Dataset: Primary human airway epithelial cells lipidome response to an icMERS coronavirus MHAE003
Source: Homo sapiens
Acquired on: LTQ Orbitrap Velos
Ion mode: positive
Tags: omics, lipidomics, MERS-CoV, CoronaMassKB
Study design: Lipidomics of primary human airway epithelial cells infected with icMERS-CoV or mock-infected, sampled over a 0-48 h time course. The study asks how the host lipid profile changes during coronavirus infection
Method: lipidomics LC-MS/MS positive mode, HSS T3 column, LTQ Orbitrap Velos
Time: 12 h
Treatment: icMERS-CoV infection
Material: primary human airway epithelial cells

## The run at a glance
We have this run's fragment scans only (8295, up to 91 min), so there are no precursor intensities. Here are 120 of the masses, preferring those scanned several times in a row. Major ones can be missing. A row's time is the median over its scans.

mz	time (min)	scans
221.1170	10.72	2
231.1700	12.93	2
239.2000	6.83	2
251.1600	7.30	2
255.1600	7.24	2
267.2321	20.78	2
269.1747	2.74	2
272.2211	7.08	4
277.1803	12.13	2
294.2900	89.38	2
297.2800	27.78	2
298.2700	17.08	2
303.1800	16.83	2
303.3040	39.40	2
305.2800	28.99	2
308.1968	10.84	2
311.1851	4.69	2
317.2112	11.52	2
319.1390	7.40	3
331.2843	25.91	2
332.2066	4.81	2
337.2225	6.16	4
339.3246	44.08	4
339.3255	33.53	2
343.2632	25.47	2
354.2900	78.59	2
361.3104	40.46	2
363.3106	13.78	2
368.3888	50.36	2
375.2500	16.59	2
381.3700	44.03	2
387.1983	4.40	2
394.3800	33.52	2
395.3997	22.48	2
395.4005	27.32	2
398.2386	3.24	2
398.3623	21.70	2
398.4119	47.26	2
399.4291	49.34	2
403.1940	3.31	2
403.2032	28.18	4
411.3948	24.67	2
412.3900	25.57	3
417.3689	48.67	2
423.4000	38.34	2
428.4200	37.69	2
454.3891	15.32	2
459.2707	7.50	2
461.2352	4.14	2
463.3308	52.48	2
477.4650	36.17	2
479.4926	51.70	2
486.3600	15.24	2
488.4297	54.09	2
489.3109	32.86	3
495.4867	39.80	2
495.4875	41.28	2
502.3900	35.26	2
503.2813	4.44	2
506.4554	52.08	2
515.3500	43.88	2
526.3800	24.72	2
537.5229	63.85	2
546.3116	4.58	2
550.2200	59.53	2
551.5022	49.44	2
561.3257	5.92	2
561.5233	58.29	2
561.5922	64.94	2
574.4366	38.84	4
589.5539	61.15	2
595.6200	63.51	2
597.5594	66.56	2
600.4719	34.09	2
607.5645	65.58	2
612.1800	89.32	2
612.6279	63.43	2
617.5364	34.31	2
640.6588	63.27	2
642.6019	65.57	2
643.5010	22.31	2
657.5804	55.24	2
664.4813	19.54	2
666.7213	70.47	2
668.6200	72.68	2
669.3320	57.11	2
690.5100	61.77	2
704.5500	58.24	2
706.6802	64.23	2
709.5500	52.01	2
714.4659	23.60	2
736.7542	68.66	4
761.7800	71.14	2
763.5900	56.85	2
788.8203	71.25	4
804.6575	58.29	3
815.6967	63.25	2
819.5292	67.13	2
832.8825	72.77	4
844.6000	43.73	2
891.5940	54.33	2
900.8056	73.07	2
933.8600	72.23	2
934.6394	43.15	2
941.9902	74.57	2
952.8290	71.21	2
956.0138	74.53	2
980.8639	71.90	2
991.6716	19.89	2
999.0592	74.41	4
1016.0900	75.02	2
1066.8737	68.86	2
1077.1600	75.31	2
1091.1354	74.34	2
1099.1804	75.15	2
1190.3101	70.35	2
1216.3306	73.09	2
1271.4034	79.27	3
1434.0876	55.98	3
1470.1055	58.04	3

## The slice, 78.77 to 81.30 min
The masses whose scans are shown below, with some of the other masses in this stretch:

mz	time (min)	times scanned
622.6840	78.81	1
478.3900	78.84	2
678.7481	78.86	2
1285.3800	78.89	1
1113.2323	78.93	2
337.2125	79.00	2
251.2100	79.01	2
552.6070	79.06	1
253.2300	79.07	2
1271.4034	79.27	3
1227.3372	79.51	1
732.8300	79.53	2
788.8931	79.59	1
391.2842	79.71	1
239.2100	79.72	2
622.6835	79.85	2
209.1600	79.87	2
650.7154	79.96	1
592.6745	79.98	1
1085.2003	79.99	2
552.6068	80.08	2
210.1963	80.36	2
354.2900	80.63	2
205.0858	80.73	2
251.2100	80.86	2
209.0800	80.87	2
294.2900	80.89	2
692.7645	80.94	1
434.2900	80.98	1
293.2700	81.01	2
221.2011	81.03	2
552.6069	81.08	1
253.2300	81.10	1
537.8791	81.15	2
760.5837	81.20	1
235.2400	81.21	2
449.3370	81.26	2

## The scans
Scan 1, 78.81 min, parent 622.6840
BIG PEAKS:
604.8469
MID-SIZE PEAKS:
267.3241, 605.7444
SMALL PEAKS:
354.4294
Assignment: Ion formula probably C42H88NO+. A better scan would help confirm this.

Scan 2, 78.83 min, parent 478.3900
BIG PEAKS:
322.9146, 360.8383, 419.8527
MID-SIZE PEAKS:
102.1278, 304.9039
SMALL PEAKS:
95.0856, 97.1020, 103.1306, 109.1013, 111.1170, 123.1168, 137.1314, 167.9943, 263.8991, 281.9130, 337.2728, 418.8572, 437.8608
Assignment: Fragments with one fitting formula: 109.1013 C8H13+, 102.1278 C6H16N+.

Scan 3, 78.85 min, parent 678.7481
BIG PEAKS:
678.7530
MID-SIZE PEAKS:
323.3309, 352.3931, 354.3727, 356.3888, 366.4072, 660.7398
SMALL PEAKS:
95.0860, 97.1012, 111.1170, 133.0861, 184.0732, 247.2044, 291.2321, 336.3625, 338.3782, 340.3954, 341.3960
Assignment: Ion formula probably C46H96NO+.
Annotated peaks:
- 95.0860 C7H11+
- 97.1012 C7H13+
- 111.1170 C8H15+
- 323.3309 C22H43O+
- 336.3625 C23H46N+
- 338.3782 C23H48N+
- 340.3954 C23H50N+
- 352.3931 C24H50N+
- 354.3727 C23H48NO+
- 356.3888 C23H50NO+
- 660.7398 C46H94N+ (H2O lost)
- 678.7530 precursor

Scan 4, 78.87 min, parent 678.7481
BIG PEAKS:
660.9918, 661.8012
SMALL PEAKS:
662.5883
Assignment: Reads as inorganic or metal-containing ion. A better scan would help confirm this.

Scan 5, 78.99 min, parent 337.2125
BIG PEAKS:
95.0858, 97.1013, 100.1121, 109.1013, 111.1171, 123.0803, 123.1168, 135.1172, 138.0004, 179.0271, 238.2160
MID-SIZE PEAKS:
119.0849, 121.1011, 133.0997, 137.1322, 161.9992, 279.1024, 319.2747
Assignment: Fragments with one fitting formula: 137.1322 C10H17+, 135.1172 C10H15+, 123.1168 C9H15+, 121.1011 C9H13+, 119.0849 C9H11+, 111.1171 C8H15+, 109.1013 C8H13+, 100.1121 C6H14N+, 97.1013 C7H13+, 95.0858 C7H11+.

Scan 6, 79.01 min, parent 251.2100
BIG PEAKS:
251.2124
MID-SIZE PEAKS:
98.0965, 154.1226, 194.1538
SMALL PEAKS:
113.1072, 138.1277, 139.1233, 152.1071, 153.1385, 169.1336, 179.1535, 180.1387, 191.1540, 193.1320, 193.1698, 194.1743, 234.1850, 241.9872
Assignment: Ranked ion formulas (unconfirmed): C15H27N2O+ 0.70. The first would be C15H26N2O as [M+H]+. If C15H27N2O+: peaks explained: 234.1850 C15H24NO+, 194.1538 C12H20NO+, 193.1698 C12H21N2+, 191.1540 C12H19N2+, 180.1387 C11H18NO+, 179.1535 C11H19N2+, 169.1336 C9H17N2O+, 154.1226 C9H16NO+, 153.1385 C9H17N2+, 152.1071 C9H14NO+, 139.1233 C8H15N2+, 138.1277 C9H16N+, 113.1072 C6H13N2+, 98.0965 C6H12N+.

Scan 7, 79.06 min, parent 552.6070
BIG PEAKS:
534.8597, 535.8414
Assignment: Reads as inorganic or metal-containing ion. A better scan would help confirm this.

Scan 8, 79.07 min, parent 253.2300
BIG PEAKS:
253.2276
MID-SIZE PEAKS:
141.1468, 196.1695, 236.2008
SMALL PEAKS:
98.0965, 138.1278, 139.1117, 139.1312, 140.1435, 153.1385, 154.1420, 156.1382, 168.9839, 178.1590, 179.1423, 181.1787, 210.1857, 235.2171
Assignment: No annotation.

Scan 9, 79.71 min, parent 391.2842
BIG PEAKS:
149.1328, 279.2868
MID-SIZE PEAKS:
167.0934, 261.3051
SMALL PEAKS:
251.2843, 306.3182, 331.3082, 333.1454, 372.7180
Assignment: Ion formula probably C24H39O4+. Some main peaks are unassigned, so the spectrum may be mixed.

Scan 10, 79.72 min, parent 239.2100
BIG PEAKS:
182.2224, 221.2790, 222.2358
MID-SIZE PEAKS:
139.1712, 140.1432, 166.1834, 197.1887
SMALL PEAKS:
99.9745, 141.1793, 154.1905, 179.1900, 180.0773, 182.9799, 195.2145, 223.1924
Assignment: The ion is C14H27N2O+. A better scan would help confirm this. Some main peaks are unassigned, so the spectrum may be mixed.

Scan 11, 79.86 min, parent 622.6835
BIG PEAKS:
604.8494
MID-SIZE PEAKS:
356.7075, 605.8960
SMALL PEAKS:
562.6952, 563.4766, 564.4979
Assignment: Reads as inorganic or metal-containing ion.

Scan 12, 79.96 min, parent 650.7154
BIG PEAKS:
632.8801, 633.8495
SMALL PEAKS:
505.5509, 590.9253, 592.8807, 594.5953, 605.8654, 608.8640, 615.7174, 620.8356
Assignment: Reads as inorganic or metal-containing ion.

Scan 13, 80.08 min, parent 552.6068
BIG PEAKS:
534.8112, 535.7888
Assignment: Ion formula probably C37H78NO+. A better scan would help confirm this.

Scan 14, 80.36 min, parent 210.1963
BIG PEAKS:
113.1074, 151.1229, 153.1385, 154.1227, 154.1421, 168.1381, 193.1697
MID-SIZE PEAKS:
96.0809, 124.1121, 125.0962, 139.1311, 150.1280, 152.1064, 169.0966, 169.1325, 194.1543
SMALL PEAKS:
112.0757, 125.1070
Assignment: Ion C12H24N3+, likely [M+H]+ of C12H23N3; structure open. A better scan would help confirm this.
Annotated peaks:
- 96.0809 C6H10N+ (C6H14N2 lost)
- 113.1074 C6H13N2+ (C6H11N lost)
- 124.1121 C8H14N+ (C4H10N2 lost)
- 125.1070 C7H13N2+ (C5H11N lost)
- 150.1280 C10H16N+ (C2H8N2 lost)
- 151.1229 C9H15N2+ (C3H9N lost)
- 153.1385 C9H17N2+ (C3H7N lost)
- 193.1697 C12H21N2+ (NH3 lost)

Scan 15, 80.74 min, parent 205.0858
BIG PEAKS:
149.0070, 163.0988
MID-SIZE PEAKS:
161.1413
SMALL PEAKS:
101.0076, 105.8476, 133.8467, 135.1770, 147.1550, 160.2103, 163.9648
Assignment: Ion formula probably C12H13O3+. A better scan would help confirm this. Some main peaks are unassigned, so the spectrum may be mixed.

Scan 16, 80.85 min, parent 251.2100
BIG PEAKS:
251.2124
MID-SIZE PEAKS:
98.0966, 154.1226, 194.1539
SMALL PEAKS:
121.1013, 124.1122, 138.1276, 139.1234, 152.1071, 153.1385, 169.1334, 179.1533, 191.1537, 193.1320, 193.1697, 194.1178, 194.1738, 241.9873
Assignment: Ranked ion formulas (unconfirmed): C15H27N2O+ 0.83. The first would be C15H26N2O as [M+H]+. If C15H27N2O+: peaks explained: 194.1539 C12H20NO+, 193.1697 C12H21N2+, 191.1537 C12H19N2+, 179.1533 C11H19N2+, 169.1334 C9H17N2O+, 154.1226 C9H16NO+, 153.1385 C9H17N2+, 152.1071 C9H14NO+, 139.1234 C8H15N2+, 138.1276 C9H16N+, 124.1122 C8H14N+, 121.1013 C9H13+, 98.0966 C6H12N+.

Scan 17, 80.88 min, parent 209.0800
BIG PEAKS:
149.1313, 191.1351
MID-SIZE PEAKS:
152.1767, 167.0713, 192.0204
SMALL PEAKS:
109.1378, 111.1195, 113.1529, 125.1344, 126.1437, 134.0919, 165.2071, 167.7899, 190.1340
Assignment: Ion formula probably C11H13O4+. A better scan would help confirm this. Some main peaks are unassigned, so the spectrum may be mixed.

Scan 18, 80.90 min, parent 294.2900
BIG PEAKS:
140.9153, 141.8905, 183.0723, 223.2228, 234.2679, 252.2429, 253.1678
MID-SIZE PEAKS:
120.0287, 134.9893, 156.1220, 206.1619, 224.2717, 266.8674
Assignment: The ion is C18H36N3+. A better scan would help confirm this. Some main peaks are unassigned, so the spectrum may be mixed.

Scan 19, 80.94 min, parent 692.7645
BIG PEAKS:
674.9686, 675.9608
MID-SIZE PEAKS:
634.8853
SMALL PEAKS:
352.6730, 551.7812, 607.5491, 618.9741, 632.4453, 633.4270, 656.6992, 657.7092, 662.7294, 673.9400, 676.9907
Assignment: Reads as inorganic or metal-containing ion.

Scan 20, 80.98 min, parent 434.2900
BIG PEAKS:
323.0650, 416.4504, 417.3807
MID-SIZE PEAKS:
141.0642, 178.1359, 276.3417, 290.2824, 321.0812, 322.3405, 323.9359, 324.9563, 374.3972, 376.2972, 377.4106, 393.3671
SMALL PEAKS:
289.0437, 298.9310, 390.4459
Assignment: Ion formula probably C25H40NO5+. Some main peaks are unassigned, so the spectrum may be mixed.

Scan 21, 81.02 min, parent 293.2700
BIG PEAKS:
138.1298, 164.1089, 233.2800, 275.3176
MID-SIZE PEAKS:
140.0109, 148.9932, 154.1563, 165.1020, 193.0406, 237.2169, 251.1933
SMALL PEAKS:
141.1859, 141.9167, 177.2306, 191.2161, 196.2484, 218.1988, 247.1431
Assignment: The ion is C17H33N4+. A better scan would help confirm this. Some main peaks are unassigned, so the spectrum may be mixed.

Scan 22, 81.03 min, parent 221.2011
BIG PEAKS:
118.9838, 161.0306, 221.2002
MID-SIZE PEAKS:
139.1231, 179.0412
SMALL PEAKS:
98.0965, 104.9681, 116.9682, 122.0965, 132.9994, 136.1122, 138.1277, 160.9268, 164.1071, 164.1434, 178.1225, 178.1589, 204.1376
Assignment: Ion formula probably C14H25N2+. This ion alone may not settle the call.

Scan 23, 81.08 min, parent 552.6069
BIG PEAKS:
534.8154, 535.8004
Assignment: Reads as inorganic or metal-containing ion. A better scan would help confirm this.

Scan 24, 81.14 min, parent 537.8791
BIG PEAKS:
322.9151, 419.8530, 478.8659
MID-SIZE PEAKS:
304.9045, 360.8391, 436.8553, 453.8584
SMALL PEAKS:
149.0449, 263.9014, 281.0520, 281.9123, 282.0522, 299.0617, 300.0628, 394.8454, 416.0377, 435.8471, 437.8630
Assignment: Reads as inorganic or metal-containing ion.

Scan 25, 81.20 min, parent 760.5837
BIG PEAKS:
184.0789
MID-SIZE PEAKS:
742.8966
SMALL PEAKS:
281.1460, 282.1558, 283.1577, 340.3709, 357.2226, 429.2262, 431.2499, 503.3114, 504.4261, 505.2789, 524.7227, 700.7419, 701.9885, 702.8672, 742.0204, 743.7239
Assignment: The ion is C42H83NO8P+. Some main peaks are unassigned, so the spectrum may be mixed.

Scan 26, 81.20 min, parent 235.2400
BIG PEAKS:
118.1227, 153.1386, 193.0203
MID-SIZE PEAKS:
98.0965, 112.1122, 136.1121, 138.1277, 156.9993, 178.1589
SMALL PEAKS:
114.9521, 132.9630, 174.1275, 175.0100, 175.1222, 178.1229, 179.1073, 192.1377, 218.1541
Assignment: The ion at 118.1227 would be the monomer if this is a proton-bound dimer. Fragments with one fitting formula: 118.1227 C6H16NO+.

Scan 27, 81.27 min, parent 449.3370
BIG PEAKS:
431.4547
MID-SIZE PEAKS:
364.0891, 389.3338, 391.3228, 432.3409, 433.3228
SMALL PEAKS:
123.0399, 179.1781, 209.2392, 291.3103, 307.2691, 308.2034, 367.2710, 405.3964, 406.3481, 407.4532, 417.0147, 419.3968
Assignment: Ion formula probably C26H45N2O4+. A better scan would help confirm this.

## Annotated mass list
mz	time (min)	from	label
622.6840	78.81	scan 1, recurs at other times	tentatively C42H88NO+ (perhaps background, or a peak's tail)
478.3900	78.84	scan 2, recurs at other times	unknown (perhaps background, or a peak's tail)
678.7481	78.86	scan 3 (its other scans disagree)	tentatively C46H96NO+
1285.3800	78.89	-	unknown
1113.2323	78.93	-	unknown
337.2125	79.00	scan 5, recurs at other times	unknown (perhaps background, or a peak's tail)
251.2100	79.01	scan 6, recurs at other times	unknown (perhaps background, or a peak's tail)
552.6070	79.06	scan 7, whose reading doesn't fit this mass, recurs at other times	unknown (perhaps background, or a peak's tail)
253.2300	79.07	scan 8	unknown
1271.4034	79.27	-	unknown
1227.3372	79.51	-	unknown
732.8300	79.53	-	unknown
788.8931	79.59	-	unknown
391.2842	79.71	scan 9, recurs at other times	tentatively C24H39O4+ (the spectrum may be mixed) (perhaps background, or a peak's tail)
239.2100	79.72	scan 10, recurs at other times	probably C14H27N2O+ (the spectrum may be mixed) (perhaps background, or a peak's tail)
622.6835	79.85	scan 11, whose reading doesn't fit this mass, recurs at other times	unknown (perhaps background, or a peak's tail)
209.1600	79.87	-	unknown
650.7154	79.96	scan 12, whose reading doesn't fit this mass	unknown
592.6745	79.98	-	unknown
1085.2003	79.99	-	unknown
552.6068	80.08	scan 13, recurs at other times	tentatively C37H78NO+ (perhaps background, or a peak's tail)
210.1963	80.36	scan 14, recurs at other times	probably C12H23N3 [M+H]+ (perhaps background, or a peak's tail)
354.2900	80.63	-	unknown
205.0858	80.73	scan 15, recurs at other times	tentatively C12H13O3+ (the spectrum may be mixed) (perhaps background, or a peak's tail)
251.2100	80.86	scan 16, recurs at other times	unknown (perhaps background, or a peak's tail)
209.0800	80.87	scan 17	tentatively C11H13O4+ (the spectrum may be mixed)
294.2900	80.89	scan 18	probably C18H36N3+ (the spectrum may be mixed)
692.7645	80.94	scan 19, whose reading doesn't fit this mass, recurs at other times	unknown (perhaps background, or a peak's tail)
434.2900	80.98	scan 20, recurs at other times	tentatively C25H40NO5+ (the spectrum may be mixed) (perhaps background, or a peak's tail)
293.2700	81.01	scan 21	probably C17H33N4+ (the spectrum may be mixed)
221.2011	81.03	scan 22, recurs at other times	tentatively C14H25N2+ (perhaps background, or a peak's tail)
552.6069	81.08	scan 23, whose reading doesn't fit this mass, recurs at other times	unknown (perhaps background, or a peak's tail)
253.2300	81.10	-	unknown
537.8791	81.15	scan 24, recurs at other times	probably an inorganic or metal-containing ion (perhaps background, or a peak's tail)
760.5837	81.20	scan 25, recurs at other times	probably C42H83NO8P+ (the spectrum may be mixed) (perhaps background, or a peak's tail)
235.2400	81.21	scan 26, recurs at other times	unknown (perhaps background, or a peak's tail)
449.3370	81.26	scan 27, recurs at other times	tentatively C26H45N2O4+ (perhaps background, or a peak's tail)